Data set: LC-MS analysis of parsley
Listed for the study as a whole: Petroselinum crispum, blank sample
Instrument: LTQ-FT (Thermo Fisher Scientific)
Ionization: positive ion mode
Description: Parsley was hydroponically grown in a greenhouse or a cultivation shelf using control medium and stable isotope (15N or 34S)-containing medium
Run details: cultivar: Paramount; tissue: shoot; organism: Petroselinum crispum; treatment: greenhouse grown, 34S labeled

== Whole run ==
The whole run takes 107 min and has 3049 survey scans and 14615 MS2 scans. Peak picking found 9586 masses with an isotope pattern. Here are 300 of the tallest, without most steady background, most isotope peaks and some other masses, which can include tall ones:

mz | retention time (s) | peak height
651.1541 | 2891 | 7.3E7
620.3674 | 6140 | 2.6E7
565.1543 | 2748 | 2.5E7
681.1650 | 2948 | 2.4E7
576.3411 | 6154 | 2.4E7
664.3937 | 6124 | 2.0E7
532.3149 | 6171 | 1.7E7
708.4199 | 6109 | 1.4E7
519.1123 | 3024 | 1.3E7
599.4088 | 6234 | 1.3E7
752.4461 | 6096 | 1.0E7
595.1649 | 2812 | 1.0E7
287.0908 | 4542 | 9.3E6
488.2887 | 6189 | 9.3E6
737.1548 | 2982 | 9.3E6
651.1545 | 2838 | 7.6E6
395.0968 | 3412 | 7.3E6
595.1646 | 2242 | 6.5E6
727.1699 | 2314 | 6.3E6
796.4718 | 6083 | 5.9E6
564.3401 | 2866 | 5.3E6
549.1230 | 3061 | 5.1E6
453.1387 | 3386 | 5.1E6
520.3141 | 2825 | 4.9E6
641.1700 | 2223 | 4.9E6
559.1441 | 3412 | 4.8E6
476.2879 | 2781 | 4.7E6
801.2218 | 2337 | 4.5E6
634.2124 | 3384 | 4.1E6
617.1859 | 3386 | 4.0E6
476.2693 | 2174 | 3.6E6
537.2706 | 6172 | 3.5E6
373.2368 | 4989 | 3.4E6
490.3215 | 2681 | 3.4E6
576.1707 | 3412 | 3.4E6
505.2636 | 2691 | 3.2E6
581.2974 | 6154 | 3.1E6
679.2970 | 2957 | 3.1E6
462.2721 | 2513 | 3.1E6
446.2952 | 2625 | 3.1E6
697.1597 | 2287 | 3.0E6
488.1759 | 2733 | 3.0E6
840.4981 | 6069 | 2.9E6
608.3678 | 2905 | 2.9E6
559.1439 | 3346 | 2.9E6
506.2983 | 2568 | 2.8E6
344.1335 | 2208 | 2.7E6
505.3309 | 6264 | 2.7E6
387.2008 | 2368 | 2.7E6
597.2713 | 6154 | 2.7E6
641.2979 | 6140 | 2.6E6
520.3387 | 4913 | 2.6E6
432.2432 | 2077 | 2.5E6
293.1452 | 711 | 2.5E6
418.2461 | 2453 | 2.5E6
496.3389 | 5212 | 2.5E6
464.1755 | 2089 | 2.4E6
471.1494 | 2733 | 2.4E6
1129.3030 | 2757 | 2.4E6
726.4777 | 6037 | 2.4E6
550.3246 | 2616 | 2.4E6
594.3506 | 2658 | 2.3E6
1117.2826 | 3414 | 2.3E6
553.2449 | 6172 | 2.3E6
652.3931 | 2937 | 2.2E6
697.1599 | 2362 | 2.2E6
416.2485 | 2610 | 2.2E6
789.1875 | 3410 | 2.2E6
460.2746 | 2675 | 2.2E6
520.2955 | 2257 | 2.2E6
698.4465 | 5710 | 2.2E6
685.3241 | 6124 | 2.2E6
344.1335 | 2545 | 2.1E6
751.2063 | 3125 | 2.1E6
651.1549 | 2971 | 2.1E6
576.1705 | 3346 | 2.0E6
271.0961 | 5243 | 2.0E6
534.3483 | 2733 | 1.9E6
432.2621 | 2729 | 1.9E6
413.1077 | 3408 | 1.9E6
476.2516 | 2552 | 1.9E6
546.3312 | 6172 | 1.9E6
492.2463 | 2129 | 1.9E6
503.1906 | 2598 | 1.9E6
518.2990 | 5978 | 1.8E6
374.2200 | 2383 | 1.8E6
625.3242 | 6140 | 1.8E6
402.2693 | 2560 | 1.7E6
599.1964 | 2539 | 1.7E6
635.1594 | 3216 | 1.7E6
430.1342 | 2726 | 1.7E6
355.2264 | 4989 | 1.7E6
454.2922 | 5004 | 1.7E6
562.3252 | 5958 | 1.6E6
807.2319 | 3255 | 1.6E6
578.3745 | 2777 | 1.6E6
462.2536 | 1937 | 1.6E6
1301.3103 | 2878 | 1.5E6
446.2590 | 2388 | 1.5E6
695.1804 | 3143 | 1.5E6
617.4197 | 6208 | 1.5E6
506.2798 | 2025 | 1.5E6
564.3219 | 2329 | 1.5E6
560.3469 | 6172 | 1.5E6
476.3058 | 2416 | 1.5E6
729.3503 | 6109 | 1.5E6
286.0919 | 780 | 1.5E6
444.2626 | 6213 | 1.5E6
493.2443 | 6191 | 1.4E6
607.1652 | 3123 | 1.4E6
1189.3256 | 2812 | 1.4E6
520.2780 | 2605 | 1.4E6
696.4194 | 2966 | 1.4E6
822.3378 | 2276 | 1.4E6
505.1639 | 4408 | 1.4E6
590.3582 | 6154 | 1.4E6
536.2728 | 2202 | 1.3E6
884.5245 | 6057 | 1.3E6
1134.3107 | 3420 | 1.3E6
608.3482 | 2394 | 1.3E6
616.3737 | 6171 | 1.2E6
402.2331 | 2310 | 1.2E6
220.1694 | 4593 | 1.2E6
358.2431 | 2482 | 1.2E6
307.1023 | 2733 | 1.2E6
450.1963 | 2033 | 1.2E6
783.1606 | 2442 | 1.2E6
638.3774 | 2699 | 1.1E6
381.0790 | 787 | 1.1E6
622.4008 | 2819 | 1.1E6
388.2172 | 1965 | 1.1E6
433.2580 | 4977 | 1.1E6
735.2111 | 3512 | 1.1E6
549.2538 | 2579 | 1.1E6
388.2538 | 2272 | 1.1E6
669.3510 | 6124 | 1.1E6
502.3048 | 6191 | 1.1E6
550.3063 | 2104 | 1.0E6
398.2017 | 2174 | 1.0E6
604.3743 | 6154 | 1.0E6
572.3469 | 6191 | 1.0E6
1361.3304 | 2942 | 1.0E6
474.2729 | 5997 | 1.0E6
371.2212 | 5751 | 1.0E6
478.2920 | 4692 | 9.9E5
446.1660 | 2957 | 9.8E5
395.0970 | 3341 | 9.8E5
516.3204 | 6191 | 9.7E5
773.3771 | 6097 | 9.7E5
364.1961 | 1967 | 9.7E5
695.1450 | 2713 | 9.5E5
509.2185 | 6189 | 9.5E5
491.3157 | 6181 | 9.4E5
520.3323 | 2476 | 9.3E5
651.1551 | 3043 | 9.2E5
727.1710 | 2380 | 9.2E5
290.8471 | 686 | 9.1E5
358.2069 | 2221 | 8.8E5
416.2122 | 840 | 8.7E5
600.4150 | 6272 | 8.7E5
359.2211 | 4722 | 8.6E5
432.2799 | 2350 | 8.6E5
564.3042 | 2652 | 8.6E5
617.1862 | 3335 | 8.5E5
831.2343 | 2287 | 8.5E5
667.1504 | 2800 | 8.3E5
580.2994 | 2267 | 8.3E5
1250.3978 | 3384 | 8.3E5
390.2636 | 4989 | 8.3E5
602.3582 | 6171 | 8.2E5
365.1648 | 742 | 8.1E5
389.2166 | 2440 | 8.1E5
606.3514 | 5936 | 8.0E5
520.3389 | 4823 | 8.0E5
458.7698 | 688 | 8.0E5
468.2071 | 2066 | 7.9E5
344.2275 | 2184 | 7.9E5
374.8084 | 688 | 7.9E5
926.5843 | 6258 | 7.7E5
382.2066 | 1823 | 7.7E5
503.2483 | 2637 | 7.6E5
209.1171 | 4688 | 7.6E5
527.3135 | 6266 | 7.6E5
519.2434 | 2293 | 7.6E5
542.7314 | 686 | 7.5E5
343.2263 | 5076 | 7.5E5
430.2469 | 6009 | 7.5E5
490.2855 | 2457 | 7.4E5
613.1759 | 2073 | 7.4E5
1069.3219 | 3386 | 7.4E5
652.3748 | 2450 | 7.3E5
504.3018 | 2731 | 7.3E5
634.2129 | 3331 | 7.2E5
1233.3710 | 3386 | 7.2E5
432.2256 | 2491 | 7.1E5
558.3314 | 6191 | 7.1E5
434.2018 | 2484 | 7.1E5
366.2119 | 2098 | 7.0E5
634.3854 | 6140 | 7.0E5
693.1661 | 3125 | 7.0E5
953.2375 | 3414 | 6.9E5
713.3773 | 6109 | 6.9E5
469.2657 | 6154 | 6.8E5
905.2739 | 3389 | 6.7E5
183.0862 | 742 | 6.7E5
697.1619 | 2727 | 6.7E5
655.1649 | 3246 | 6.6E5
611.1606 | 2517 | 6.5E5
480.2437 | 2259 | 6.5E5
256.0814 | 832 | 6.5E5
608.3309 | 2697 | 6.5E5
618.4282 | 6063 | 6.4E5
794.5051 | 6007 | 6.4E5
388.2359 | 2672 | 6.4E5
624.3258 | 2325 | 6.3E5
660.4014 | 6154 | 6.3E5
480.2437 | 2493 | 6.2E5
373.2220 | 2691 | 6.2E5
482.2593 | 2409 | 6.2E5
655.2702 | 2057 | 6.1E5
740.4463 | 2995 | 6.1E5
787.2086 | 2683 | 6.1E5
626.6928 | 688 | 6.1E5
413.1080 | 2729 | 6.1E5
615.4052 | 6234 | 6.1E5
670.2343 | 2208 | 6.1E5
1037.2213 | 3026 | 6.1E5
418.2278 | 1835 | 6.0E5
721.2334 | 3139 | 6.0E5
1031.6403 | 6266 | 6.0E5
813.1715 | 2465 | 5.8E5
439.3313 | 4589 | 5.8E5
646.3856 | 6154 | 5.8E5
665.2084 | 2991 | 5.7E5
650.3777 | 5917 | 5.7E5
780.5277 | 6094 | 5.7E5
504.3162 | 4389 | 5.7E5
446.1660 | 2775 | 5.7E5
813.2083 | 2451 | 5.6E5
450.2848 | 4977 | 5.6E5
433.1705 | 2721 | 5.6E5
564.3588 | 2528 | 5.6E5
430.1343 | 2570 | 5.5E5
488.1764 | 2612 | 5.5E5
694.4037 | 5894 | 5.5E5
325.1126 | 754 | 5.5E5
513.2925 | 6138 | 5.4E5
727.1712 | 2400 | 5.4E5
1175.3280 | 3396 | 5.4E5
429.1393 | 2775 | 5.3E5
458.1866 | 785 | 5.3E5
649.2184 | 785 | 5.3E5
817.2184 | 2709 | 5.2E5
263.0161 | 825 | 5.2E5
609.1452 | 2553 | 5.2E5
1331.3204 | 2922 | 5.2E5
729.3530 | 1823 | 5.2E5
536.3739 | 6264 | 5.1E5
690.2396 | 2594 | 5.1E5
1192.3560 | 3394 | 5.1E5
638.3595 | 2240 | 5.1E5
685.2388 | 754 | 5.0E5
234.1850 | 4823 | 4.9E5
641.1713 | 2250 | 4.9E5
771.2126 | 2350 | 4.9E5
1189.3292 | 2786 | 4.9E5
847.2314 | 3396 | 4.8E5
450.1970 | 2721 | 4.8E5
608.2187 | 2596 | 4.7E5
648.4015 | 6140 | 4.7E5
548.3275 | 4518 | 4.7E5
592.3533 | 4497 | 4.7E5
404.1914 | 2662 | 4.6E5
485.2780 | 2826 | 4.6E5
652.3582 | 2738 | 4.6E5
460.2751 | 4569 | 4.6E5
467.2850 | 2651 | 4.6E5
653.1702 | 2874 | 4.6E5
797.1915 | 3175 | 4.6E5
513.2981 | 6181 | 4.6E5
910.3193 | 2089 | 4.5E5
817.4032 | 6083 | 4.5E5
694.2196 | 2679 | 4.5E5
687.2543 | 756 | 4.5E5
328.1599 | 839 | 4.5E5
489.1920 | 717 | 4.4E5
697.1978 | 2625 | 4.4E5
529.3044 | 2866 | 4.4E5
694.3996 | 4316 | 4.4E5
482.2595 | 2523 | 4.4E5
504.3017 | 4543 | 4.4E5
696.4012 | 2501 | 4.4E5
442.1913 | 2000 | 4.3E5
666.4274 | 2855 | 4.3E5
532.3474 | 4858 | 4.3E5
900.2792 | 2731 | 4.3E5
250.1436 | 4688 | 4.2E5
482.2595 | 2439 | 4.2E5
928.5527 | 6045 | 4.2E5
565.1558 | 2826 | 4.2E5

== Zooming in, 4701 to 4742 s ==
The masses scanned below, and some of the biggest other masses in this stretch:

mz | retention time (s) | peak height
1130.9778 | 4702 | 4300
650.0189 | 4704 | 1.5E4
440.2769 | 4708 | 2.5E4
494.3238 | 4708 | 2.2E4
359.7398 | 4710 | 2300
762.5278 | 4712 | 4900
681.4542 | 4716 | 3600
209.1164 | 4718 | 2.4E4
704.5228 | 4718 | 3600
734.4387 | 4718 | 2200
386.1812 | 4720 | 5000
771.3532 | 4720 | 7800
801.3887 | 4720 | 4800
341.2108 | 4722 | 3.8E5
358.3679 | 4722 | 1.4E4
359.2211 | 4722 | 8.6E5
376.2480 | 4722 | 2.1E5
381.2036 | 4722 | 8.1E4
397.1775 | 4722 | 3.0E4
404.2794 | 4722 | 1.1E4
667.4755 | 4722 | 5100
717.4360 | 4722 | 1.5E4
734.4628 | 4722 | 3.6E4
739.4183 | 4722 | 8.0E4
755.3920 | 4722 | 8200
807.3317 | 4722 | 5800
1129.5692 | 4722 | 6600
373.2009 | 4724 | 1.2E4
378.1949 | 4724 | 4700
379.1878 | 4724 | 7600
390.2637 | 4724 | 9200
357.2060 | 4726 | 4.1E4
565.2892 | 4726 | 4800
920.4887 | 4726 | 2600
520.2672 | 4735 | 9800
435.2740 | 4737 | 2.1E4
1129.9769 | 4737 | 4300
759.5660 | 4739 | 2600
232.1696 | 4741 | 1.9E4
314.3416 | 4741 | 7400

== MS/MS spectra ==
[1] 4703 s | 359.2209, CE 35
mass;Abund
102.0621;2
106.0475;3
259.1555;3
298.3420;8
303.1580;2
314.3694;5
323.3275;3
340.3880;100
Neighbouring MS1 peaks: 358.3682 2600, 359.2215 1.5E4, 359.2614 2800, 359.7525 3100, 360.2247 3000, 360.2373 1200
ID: Composition C22H31O4+; not identified further. A better scan would help confirm this. Much of the strong signal is not assigned to this ion.

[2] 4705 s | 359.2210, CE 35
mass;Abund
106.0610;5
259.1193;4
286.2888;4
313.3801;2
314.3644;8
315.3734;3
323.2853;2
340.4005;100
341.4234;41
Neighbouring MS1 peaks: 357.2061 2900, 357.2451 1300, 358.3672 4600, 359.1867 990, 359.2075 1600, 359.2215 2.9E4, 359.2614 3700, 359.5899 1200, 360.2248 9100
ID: Composition C22H31O4+; not identified further. A better scan would help confirm this. Much of the strong signal is not assigned to this ion.

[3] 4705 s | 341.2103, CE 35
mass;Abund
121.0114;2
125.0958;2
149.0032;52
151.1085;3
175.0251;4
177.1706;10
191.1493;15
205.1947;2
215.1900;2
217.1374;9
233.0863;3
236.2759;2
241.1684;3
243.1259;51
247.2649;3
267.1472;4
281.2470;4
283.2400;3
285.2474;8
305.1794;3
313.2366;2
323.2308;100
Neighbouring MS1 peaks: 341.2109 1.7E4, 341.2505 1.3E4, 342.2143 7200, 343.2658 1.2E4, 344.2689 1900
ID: Composition C22H29O3+; not identified further. A better scan would help confirm this. Much of the strong signal is not assigned to this ion.

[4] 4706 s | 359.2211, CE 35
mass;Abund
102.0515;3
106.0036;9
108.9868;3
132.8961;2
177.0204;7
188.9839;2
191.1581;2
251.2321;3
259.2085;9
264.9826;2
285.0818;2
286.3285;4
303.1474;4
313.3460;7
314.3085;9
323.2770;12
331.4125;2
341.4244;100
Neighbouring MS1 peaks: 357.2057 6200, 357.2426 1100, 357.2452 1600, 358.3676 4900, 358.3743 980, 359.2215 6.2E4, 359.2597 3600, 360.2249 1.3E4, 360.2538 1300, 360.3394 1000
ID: Composition C22H31O4+; not identified further. A better scan would help confirm this. Much of the strong signal is not assigned to this ion.

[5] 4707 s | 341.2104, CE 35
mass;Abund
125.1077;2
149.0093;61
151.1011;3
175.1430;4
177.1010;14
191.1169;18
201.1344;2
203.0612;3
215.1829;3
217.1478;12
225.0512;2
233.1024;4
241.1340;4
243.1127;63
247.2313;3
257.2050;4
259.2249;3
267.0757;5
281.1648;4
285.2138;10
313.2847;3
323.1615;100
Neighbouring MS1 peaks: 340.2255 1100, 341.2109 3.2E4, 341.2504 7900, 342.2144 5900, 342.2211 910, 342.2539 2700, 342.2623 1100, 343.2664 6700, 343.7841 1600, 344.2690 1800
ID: Composition C22H29O3+; not identified further. A better scan would help confirm this. Much of the strong signal is not assigned to this ion.

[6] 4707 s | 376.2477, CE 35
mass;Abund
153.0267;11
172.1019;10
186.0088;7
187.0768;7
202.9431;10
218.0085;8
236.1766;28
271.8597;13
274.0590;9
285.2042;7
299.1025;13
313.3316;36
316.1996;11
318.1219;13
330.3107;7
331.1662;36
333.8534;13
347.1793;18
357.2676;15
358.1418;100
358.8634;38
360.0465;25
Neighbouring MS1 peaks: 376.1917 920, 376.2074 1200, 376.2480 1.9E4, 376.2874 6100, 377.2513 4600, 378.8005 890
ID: Best ion formula, uncertain: C22H34NO4+. Much of the strong signal is not assigned to this ion.

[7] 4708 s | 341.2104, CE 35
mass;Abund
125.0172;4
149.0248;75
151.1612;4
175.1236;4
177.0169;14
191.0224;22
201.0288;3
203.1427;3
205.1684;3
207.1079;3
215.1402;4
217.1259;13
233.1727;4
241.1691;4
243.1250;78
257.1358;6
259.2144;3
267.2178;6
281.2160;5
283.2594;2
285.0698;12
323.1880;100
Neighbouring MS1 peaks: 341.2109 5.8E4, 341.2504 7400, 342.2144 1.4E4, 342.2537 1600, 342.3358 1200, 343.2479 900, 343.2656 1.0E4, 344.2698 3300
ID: Composition C22H29O3+; not identified further. A better scan would help confirm this. Much of the strong signal is not assigned to this ion.

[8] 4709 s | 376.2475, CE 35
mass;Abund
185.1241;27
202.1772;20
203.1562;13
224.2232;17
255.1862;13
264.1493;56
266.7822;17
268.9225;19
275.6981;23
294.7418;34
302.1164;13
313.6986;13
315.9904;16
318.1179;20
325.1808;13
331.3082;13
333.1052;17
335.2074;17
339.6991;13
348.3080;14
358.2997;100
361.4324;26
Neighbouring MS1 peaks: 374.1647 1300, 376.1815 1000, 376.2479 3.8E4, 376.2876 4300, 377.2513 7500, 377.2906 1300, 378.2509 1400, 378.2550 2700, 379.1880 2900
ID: Composition C22H34NO4+; not identified further. This ion alone may not settle the call. Much of the strong signal is not assigned to this ion.

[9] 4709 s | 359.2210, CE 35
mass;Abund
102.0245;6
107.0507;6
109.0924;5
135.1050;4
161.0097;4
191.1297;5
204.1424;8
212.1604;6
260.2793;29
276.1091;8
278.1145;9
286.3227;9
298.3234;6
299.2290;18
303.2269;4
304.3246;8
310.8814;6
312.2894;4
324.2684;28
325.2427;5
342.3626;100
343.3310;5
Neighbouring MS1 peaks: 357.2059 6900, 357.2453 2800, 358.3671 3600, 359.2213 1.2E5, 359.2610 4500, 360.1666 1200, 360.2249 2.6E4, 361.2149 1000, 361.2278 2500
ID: Best ion formula, uncertain: C22H31O4+. Much of the strong signal is not assigned to this ion.

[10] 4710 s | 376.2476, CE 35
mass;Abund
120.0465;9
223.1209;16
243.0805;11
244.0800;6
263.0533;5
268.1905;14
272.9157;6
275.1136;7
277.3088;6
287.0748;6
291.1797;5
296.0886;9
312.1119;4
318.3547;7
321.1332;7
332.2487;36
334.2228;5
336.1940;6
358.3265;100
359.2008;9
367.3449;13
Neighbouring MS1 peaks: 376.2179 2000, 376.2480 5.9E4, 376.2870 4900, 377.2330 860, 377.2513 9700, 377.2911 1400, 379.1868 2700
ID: Composition C22H34NO4+; not identified further. This ion alone may not settle the call. Much of the strong signal is not assigned to this ion.

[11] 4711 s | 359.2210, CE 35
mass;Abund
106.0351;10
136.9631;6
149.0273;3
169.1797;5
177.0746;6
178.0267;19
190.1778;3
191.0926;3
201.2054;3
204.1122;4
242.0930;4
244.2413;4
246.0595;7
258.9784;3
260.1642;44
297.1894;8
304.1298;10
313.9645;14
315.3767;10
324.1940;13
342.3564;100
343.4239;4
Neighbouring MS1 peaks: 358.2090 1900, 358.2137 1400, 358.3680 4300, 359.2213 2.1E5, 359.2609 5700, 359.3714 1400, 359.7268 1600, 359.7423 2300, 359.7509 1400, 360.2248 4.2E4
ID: Best ion formula, uncertain: C22H31O4+. Much of the strong signal is not assigned to this ion.

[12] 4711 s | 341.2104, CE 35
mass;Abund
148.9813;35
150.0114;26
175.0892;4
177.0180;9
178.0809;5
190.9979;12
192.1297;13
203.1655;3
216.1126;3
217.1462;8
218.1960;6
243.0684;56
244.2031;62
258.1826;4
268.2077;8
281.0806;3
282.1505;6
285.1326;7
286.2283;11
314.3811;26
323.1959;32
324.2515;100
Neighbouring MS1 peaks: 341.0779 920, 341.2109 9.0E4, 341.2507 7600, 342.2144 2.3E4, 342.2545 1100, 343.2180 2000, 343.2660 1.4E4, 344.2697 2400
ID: Composition C22H29O3+; not identified further. This ion alone may not settle the call. Much of the strong signal is not assigned to this ion.

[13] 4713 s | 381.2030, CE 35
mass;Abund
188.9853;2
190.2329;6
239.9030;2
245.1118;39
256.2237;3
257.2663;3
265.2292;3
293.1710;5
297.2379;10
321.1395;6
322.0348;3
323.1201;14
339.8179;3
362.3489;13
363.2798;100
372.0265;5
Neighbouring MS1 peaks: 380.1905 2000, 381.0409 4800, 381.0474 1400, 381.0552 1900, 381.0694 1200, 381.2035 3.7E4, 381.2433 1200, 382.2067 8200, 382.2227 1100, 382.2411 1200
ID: Elutes with scan 1, and the two masses fit one molecule, C22H30O4, as [M+H]+ there and [M+Na]+ here. So this ion is probably C22H30NaO4+.

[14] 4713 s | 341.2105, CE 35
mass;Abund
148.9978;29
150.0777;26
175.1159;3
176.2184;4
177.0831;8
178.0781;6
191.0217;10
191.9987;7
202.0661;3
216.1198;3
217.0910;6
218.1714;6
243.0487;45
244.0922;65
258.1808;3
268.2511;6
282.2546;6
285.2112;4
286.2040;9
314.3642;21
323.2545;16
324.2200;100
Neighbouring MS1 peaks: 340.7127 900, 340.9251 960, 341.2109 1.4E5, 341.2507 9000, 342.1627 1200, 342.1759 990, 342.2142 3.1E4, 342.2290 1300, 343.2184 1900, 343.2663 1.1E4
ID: Composition C22H29O3+; not identified further. This ion alone may not settle the call. Much of the strong signal is not assigned to this ion.

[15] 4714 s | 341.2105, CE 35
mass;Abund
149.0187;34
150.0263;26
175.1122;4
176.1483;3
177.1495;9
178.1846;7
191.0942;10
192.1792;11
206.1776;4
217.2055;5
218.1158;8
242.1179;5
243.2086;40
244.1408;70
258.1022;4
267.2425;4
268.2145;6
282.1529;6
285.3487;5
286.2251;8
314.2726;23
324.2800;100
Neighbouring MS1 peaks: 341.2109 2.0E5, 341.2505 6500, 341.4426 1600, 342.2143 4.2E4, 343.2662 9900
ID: Composition C22H29O3+; not identified further. This ion alone may not settle the call. Much of the strong signal is not assigned to this ion.

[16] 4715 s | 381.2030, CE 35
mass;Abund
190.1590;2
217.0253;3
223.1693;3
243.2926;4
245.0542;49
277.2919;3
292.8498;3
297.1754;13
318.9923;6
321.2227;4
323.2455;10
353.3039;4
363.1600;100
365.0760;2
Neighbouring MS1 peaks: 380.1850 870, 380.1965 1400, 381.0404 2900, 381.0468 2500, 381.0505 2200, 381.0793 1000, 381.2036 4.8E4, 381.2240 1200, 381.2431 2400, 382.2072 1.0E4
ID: Comes out with scan 1, and the two masses fit one molecule, C22H30O4, as [M+H]+ there and [M+Na]+ here. So this ion is probably C22H30NaO4+.

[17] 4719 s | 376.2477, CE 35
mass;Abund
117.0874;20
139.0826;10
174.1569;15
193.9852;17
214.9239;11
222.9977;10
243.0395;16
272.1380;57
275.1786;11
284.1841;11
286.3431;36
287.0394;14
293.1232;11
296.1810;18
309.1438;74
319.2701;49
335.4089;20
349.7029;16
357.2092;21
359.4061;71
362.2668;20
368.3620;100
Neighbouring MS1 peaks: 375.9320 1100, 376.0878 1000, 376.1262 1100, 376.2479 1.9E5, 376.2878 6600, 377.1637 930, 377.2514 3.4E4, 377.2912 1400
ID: Composition C22H34NO4+; not identified further. This ion alone may not settle the call. Much of the strong signal is not assigned to this ion.

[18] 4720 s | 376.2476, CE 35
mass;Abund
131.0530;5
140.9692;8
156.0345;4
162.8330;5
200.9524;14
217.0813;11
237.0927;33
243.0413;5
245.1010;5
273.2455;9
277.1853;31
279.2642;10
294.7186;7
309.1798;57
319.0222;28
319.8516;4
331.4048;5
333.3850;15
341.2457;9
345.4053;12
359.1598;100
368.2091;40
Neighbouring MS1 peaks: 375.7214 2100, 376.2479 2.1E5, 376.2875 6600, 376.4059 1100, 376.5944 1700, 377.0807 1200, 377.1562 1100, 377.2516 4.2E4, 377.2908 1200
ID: Composition C22H34NO4+; not identified further. This ion alone may not settle the call. Much of the strong signal is not assigned to this ion.

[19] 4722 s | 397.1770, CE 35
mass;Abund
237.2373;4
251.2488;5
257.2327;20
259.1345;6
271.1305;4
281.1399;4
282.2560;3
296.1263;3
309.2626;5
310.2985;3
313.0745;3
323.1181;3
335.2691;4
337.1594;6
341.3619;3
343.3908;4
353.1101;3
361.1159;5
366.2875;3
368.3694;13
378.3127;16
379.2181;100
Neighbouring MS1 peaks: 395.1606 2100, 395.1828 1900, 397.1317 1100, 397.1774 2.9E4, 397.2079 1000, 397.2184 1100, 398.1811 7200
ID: This mass peaks at the same time as that of scan 1, and the two masses fit one molecule, C22H30O4, as [M+H]+ there and [M+K]+ here. That would make the ion C22H30KO4+.

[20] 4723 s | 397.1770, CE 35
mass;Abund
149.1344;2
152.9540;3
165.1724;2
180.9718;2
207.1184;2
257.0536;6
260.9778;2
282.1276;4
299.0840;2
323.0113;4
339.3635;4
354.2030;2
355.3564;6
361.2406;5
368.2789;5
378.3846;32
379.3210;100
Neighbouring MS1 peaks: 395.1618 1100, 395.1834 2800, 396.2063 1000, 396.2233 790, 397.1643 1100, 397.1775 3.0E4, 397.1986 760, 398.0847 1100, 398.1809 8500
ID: This mass peaks at the same time as that of scan 1, and together they fit one molecule, C22H30O4, as [M+H]+ there and [M+K]+ here. So this ion is probably C22H30KO4+.

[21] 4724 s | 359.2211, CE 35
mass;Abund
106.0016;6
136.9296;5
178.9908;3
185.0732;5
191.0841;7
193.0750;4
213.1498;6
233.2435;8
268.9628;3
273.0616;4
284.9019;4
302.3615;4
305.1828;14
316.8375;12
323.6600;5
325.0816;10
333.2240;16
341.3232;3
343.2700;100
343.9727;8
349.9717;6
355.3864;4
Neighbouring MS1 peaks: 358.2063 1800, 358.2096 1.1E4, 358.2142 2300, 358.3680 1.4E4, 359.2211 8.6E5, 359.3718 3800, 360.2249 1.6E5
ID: Best ion formula, uncertain: C22H31O4+. This ion alone may not settle the call. Much of the strong signal is not assigned to this ion.

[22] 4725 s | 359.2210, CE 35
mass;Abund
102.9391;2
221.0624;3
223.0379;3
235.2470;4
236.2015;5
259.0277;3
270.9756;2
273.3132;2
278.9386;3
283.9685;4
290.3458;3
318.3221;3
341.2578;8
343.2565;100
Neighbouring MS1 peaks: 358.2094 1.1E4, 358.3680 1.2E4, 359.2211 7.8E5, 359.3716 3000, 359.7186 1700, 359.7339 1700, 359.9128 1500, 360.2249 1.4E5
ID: Best ion formula, uncertain: C22H31O4+. This ion alone may not settle the call. Much of the strong signal is not assigned to this ion.

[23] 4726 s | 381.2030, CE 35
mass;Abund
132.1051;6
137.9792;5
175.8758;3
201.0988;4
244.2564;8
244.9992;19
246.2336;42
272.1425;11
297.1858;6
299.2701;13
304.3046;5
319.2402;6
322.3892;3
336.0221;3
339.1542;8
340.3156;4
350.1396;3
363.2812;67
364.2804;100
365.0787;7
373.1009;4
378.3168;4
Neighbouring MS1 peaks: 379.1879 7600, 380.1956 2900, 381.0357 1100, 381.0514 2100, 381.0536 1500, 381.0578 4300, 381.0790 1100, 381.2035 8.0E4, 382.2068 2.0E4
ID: This mass peaks at the same time as that of scan 1, and together they fit one molecule, C22H30O4, as [M+H]+ there and [M+Na]+ here. So this ion is probably C22H30NaO4+.

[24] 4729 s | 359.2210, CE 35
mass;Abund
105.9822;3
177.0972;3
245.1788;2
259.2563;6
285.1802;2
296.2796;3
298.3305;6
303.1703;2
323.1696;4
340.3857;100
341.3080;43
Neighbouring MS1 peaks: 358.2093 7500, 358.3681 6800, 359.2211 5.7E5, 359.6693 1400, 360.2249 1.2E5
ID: Composition C22H31O4+; not identified further. A better scan would help confirm this. Much of the strong signal is not assigned to this ion.

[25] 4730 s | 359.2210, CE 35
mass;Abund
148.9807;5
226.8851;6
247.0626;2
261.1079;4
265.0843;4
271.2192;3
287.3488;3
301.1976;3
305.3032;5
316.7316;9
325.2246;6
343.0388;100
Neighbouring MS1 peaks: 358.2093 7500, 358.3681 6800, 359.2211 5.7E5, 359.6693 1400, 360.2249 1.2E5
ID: Best ion formula, uncertain: C22H31O4+. This ion alone may not settle the call. Much of the strong signal is not assigned to this ion.

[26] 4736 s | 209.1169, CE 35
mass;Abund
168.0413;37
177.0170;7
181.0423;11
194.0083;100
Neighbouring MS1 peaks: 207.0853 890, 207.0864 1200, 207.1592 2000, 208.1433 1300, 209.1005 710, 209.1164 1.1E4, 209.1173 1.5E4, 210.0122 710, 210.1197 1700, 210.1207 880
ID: Best ion formula, uncertain: C12H17O3+. Much of the strong signal is not assigned to this ion.

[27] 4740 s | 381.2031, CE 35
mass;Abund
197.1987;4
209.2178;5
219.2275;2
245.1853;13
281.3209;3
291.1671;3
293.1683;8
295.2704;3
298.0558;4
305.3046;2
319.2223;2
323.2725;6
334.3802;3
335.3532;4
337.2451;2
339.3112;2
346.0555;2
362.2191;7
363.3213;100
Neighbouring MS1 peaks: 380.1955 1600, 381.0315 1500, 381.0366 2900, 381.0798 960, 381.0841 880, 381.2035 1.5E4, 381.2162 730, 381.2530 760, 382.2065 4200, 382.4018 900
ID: This mass peaks at the same time as that of scan 1, and together they fit one molecule, C22H30O4, as [M+H]+ there and [M+Na]+ here. So this ion is probably C22H30NaO4+.

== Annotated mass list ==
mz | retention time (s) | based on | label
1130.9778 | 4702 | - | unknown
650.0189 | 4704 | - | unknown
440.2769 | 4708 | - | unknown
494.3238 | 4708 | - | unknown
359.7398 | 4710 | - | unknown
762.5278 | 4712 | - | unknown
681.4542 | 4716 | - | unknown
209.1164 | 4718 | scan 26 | tentatively C12H17O3+ (the spectrum may be mixed)
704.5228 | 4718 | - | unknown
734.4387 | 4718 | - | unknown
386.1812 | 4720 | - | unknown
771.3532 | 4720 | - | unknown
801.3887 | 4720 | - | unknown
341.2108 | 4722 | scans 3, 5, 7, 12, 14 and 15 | probably C22H29O3+ (the spectrum may be mixed)
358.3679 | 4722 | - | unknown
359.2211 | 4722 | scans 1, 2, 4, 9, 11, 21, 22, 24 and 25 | probably C22H31O4+ (the spectrum may be mixed), which with 381.2036, 397.1775, 717.4360, 739.4183, 734.4628 and 755.3920 fits [M+H]+ of C22H30O4
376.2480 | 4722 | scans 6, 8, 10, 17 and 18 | tentatively C22H34NO4+ (the spectrum may be mixed)
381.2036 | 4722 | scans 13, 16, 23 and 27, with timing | probably [M+Na]+ of the molecule that gives 359.2211 (C22H30O4)
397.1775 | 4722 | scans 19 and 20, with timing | probably [M+K]+ of the molecule that gives 359.2211 (C22H30O4)
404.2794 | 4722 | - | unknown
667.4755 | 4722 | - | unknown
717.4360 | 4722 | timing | probably [2M+H]+ of the molecule that gives 359.2211 (C22H30O4)
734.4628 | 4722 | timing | probably [2M+NH4]+ of the molecule that gives 359.2211 (C22H30O4)
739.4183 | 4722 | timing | probably [2M+Na]+ of the molecule that gives 359.2211 (C22H30O4)
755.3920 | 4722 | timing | probably [2M+K]+ of the molecule that gives 359.2211 (C22H30O4)
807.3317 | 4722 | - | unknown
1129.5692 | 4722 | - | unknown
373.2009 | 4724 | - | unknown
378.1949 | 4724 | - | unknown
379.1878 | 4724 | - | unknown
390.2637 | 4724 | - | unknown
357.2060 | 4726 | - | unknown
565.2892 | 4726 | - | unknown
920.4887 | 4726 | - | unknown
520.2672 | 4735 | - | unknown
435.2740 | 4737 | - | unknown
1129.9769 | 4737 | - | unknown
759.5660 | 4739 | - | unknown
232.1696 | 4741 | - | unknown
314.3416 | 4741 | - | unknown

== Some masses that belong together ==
- At 4722 s, 7 masses probably come from one molecule, C22H30O4: 359.2211 [M+H]+, 381.2036 [M+Na]+, 397.1775 [M+K]+, 717.4360 [2M+H]+, 739.4183 [2M+Na]+, 734.4628 [2M+NH4]+ and 755.3920 [2M+K]+.